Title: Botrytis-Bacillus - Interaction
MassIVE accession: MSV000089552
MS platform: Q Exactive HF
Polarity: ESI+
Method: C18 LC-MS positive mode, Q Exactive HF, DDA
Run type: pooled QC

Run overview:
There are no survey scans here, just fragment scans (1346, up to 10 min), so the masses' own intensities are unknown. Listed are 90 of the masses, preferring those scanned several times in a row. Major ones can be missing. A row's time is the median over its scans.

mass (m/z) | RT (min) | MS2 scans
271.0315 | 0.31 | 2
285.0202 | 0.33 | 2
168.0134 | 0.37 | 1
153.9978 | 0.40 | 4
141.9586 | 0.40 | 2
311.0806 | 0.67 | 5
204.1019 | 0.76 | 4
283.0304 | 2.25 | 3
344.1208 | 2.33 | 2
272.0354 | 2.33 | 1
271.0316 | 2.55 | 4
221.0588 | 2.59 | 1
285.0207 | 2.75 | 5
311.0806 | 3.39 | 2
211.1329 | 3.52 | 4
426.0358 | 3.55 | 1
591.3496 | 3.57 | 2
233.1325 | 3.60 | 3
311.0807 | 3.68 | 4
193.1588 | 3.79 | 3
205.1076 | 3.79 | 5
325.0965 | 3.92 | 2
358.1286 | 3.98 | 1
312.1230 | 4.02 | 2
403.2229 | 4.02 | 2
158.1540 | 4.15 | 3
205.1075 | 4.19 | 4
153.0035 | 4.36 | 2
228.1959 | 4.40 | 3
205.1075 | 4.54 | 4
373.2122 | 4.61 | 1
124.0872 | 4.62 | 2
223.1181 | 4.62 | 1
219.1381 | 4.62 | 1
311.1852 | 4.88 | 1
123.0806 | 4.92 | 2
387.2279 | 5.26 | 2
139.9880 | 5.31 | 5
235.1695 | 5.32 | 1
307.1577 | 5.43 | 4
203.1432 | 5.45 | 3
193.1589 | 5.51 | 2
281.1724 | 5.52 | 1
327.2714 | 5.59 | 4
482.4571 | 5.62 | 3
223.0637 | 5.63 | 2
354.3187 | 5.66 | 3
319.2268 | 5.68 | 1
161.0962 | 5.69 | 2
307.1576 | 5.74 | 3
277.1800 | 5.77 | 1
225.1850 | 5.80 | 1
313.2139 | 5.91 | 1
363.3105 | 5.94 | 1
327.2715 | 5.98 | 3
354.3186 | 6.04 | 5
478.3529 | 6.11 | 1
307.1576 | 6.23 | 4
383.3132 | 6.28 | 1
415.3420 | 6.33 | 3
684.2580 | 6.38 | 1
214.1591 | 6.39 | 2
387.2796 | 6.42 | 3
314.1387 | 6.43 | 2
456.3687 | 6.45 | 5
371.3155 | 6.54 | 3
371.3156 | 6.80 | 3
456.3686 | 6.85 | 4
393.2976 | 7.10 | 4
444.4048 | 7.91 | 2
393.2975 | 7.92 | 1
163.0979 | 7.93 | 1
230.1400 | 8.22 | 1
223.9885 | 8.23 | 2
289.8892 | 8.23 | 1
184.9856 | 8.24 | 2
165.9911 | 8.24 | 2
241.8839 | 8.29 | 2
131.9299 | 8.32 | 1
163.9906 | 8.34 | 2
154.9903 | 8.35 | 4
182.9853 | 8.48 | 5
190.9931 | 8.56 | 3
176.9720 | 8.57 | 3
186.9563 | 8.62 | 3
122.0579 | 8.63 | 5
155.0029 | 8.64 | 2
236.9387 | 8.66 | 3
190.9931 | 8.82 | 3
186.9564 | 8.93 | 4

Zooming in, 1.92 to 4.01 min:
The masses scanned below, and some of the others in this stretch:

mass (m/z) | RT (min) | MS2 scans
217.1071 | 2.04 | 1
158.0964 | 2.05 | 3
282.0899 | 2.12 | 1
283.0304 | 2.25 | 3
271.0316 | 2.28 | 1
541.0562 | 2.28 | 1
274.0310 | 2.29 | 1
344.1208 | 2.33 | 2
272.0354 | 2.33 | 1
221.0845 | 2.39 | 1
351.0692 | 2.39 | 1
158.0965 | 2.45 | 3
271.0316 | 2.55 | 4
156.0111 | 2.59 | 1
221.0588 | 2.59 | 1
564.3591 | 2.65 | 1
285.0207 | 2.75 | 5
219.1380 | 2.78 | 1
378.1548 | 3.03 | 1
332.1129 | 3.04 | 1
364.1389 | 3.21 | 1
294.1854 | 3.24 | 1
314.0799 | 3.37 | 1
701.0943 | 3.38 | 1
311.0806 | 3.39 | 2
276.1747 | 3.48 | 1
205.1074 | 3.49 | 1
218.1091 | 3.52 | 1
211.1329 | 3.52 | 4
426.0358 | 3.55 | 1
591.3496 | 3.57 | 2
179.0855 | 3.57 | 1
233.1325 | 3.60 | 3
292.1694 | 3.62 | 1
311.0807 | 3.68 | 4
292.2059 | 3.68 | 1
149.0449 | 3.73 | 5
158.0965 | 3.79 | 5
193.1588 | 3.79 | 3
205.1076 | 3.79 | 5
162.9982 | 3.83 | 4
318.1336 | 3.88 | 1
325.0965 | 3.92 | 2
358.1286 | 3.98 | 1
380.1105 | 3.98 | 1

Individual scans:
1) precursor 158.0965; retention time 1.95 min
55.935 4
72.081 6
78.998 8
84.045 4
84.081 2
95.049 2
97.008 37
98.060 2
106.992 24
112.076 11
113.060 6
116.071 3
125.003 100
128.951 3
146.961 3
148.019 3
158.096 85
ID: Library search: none. No formula scored well.

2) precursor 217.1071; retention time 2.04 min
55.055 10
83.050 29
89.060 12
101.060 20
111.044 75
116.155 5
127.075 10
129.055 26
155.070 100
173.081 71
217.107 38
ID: [M+H]+ of C10H16O5; best candidate, uncertain: Lactone G (AA-DEG), O=C1CCCCC(=O)OCCOCCO1. Estimated probability 0.61.
Peaks: 217.107 = C10H17O5+ (precursor) | 173.081 = C8H13O4+ | 155.070 = C8H11O3+ | 129.055 = C6H9O3+ | 127.075 = C7H11O2+ | 111.044 = C6H7O2+ | 101.060 = C5H9O2+ | 89.060 = C4H9O2+ | 83.050 = C5H7O+ | 55.055 = C4H7+
Candidates for C10H16O5 [M+H]+, with the chance of each: Lactone G (AA-DEG), O=C1CCCCC(=O)OCCOCCO1 (61%) | something else (39%)

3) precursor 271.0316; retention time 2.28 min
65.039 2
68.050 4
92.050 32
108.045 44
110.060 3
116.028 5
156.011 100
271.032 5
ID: Level 2: sulfamethizole | C9H10N4O2S2 | [M+H]+ | Cc1nnc(NS(=O)(=O)c2ccc(N)cc2)s1.
Peaks: 271.032 = C9H11N4O2S2+ (precursor) | 156.011 = C6H6NO2S+ (piece *S(=O)(=O)c1ccc(N)cc1) | 116.028 = C3H6N3S+ | 110.060 = C6H8NO+ | 108.045 = C6H6NO+ | 92.050 = C6H6N+ (piece *c1ccc(N)cc1) | 68.050 = C4H6N+ | 65.039 = C5H5+

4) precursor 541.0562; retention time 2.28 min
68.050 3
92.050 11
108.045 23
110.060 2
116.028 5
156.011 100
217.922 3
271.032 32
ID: Comes out with scan 3, and together they fit one molecule, C9H10N4O2S2, as [M+H]+ there and [2M+H]+ here. Without that clue: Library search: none. No formula scored well. Fragments with one fitting formula: 108.045 C6H6NO+, 92.050 C6H6N+.

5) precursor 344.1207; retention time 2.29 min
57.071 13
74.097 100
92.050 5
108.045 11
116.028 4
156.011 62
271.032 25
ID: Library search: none. No formula scored well. Fragments with one fitting formula: 108.045 C6H6NO+, 74.097 C4H12N+.

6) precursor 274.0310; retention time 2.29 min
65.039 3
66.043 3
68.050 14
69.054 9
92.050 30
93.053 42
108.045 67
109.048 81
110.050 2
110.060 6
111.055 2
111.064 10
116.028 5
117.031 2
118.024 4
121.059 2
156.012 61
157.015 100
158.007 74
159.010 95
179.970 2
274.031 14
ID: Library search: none. No formula scored well. Fragments with one fitting formula: 108.045 C6H6NO+, 92.050 C6H6N+.

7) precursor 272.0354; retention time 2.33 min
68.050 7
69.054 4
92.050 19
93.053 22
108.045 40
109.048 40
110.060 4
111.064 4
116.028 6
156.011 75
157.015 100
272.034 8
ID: Likely sulfamethizole, Cc1nnc(NS(=O)(=O)c2ccc(N)cc2)s1 (C9H10N4O2S2, [M+H]+). Estimated probability 0.81. Class: Benzene and substituted derivatives. The selected precursor is its M+1 isotope peak.

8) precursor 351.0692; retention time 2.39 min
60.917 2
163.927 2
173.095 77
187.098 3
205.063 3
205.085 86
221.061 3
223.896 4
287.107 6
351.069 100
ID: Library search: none. No formula scored well.

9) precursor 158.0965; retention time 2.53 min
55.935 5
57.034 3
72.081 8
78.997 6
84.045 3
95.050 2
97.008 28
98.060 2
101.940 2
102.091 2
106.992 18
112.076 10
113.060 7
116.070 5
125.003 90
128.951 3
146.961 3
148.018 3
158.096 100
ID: Tentative composition C11H12N+. Possibly formed in the source. Some main peaks are unassigned, so the spectrum may be mixed.

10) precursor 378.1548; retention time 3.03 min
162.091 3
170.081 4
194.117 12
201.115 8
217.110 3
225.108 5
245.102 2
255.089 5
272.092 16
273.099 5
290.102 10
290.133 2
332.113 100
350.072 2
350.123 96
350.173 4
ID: Tentative composition C19H24NO7+. Estimated probability 0.75.
Peaks: 350.123 = C17H20NO7+ | 332.113 = C17H18NO6+ | 290.102 = C15H16NO5+ | 272.092 = C15H14NO4+ | 194.117 = C11H16NO2+

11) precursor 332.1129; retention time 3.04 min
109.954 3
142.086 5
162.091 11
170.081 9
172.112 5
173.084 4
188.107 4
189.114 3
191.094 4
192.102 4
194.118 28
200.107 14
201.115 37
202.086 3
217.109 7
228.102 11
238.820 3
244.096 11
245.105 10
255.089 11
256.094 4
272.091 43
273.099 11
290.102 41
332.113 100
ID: Tentative composition C17H18NO6+. Estimated probability 0.78.
Peaks: 332.113 = C17H18NO6+ (precursor) | 290.102 = C15H16NO5+ | 255.089 = C15H13NO3+• | 245.105 = C14H15NO3+• | 228.102 = C14H14NO2+ | 202.086 = C12H12NO2+ | 201.115 = C13H15NO+• | 200.107 = C13H14NO+ | 192.102 = C11H14NO2+ | 191.094 = C11H13NO2+• | 188.107 = C12H14NO+ | 172.112 = C12H14N+ | 170.081 = C8H12NO3+ | 162.091 = C10H12NO+ | 142.086 = C7H12NO2+

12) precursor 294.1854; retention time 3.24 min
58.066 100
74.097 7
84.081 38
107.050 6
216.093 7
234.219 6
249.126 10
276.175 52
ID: [M+H]+ of C20H23NO; best candidate, uncertain: E-10-Hydroxyamitriptyline, CN(C)CCC=C1c2ccccc2CC(O)c2ccccc21. Estimated probability 0.69. Class: Dibenzocycloheptenes.
Peaks: 276.175 = C20H22N+ | 107.050 = C7H7O+ | 84.081 = C5H10N+ | 74.097 = C4H12N+ | 58.066 = C3H8N+
Candidates for C20H23NO [M+H]+, with the chance of each: E-10-Hydroxyamitriptyline, CN(C)CCC=C1c2ccccc2CC(O)c2ccccc21 (69%) | CN(C)CCCC1(O)c2ccccc2C=Cc2ccccc21 (7%) | something else (24%)

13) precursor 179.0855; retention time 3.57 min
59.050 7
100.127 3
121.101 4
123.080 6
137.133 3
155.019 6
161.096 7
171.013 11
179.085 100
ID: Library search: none. No formula scored well. Fragments with one fitting formula: 59.050 C3H7O+.

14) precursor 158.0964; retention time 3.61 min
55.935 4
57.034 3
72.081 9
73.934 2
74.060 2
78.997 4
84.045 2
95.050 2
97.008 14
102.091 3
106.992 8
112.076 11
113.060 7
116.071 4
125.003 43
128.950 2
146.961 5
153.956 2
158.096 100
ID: Tentative composition C11H12N+. This ion alone may not settle the call.

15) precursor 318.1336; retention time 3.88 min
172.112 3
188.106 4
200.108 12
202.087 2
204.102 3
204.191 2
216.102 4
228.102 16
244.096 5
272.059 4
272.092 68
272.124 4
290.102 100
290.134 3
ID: Ion C17H20NO5+, likely [M+H]+ of C17H19NO5; structure open. Estimated probability 0.85.
Peaks: 290.102 = C15H16NO5+ | 272.092 = C15H14NO4+ | 228.102 = C14H14NO2+ | 216.102 = C13H14NO2+ | 200.108 = C13H14NO+

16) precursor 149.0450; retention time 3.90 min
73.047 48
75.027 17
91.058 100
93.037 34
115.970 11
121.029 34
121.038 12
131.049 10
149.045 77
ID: Tentative composition C5H9O5+. This scan alone may not settle the call. Some main peaks are unassigned, so the spectrum may be mixed.

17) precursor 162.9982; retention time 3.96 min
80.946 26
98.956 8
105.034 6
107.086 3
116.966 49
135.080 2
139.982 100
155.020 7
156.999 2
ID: Reads as inorganic or metal-containing ion. Estimated probability 0.80.

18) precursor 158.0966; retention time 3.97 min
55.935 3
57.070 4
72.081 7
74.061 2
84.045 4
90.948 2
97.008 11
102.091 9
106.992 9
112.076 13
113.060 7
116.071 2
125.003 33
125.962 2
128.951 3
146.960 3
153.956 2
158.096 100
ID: Tentative composition C11H12N+. This ion alone may not settle the call.

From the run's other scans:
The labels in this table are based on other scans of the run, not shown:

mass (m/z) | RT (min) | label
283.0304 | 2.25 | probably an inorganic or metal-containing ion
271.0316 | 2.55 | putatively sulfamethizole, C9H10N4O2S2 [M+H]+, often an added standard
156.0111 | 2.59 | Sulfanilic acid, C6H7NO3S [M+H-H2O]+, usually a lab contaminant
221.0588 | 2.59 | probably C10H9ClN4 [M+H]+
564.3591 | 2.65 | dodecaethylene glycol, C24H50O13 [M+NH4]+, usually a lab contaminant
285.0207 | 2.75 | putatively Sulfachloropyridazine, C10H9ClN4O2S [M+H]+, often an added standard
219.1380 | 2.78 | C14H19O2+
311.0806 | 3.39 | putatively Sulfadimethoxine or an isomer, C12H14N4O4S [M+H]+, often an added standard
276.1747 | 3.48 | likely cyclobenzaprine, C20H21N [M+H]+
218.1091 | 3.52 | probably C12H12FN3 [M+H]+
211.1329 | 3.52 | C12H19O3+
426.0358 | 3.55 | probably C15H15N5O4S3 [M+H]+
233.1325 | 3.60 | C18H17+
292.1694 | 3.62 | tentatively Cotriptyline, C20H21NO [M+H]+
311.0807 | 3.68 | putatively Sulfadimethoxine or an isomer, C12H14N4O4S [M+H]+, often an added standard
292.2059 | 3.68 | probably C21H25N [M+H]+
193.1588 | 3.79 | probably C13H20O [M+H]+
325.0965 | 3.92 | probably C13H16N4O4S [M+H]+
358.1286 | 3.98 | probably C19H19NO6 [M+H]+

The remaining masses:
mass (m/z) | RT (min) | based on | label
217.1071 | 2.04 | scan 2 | tentatively Lactone G (AA-DEG), C10H16O5 [M+H]+, usually a lab contaminant
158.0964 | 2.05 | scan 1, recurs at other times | unknown (perhaps background, or a peak's tail)
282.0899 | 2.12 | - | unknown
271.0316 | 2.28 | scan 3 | putatively sulfamethizole, C9H10N4O2S2 [M+H]+, often an added standard
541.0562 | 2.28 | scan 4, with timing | probably [2M+H]+ of the molecule that gives 271.0316 (putatively sulfamethizole), often an added standard
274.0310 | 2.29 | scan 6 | unknown
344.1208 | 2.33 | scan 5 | unknown
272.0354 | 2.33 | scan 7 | perhaps an isotope peak of C9H11N4O2S2+
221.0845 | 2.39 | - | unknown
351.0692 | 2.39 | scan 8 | unknown
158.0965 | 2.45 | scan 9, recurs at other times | tentatively C11H12N+ (the spectrum may be mixed) (perhaps background, or a peak's tail)
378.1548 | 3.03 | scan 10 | tentatively C19H24NO7+
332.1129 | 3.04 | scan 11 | tentatively C17H18NO6+
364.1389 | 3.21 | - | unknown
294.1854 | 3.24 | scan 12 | tentatively E-10-Hydroxyamitriptyline, C20H23NO [M+H]+
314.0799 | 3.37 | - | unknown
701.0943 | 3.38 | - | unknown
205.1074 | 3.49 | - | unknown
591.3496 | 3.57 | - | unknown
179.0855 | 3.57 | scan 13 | unknown
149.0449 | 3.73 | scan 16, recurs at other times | tentatively C5H9O5+ (the spectrum may be mixed) (perhaps background, or a peak's tail)
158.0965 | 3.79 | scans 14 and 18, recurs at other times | tentatively C11H12N+ (perhaps background, or a peak's tail)
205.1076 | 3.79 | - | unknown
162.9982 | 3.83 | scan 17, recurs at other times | probably an inorganic or metal-containing ion (perhaps background, or a peak's tail)
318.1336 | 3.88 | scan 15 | probably C17H19NO5 [M+H]+
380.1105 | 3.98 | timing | probably [M+Na]+ of the molecule that gives 358.1286 (C19H19NO6)

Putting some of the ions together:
- At 2.28 min, 2 masses probably come from one molecule, putatively sulfamethizole (C9H10N4O2S2), often an added standard: 271.0316 [M+H]+ and 541.0562 [2M+H]+.
- At 3.98 min, 2 masses probably come from one molecule, C19H19NO6: 358.1286 [M+H]+ and 380.1105 [M+Na]+.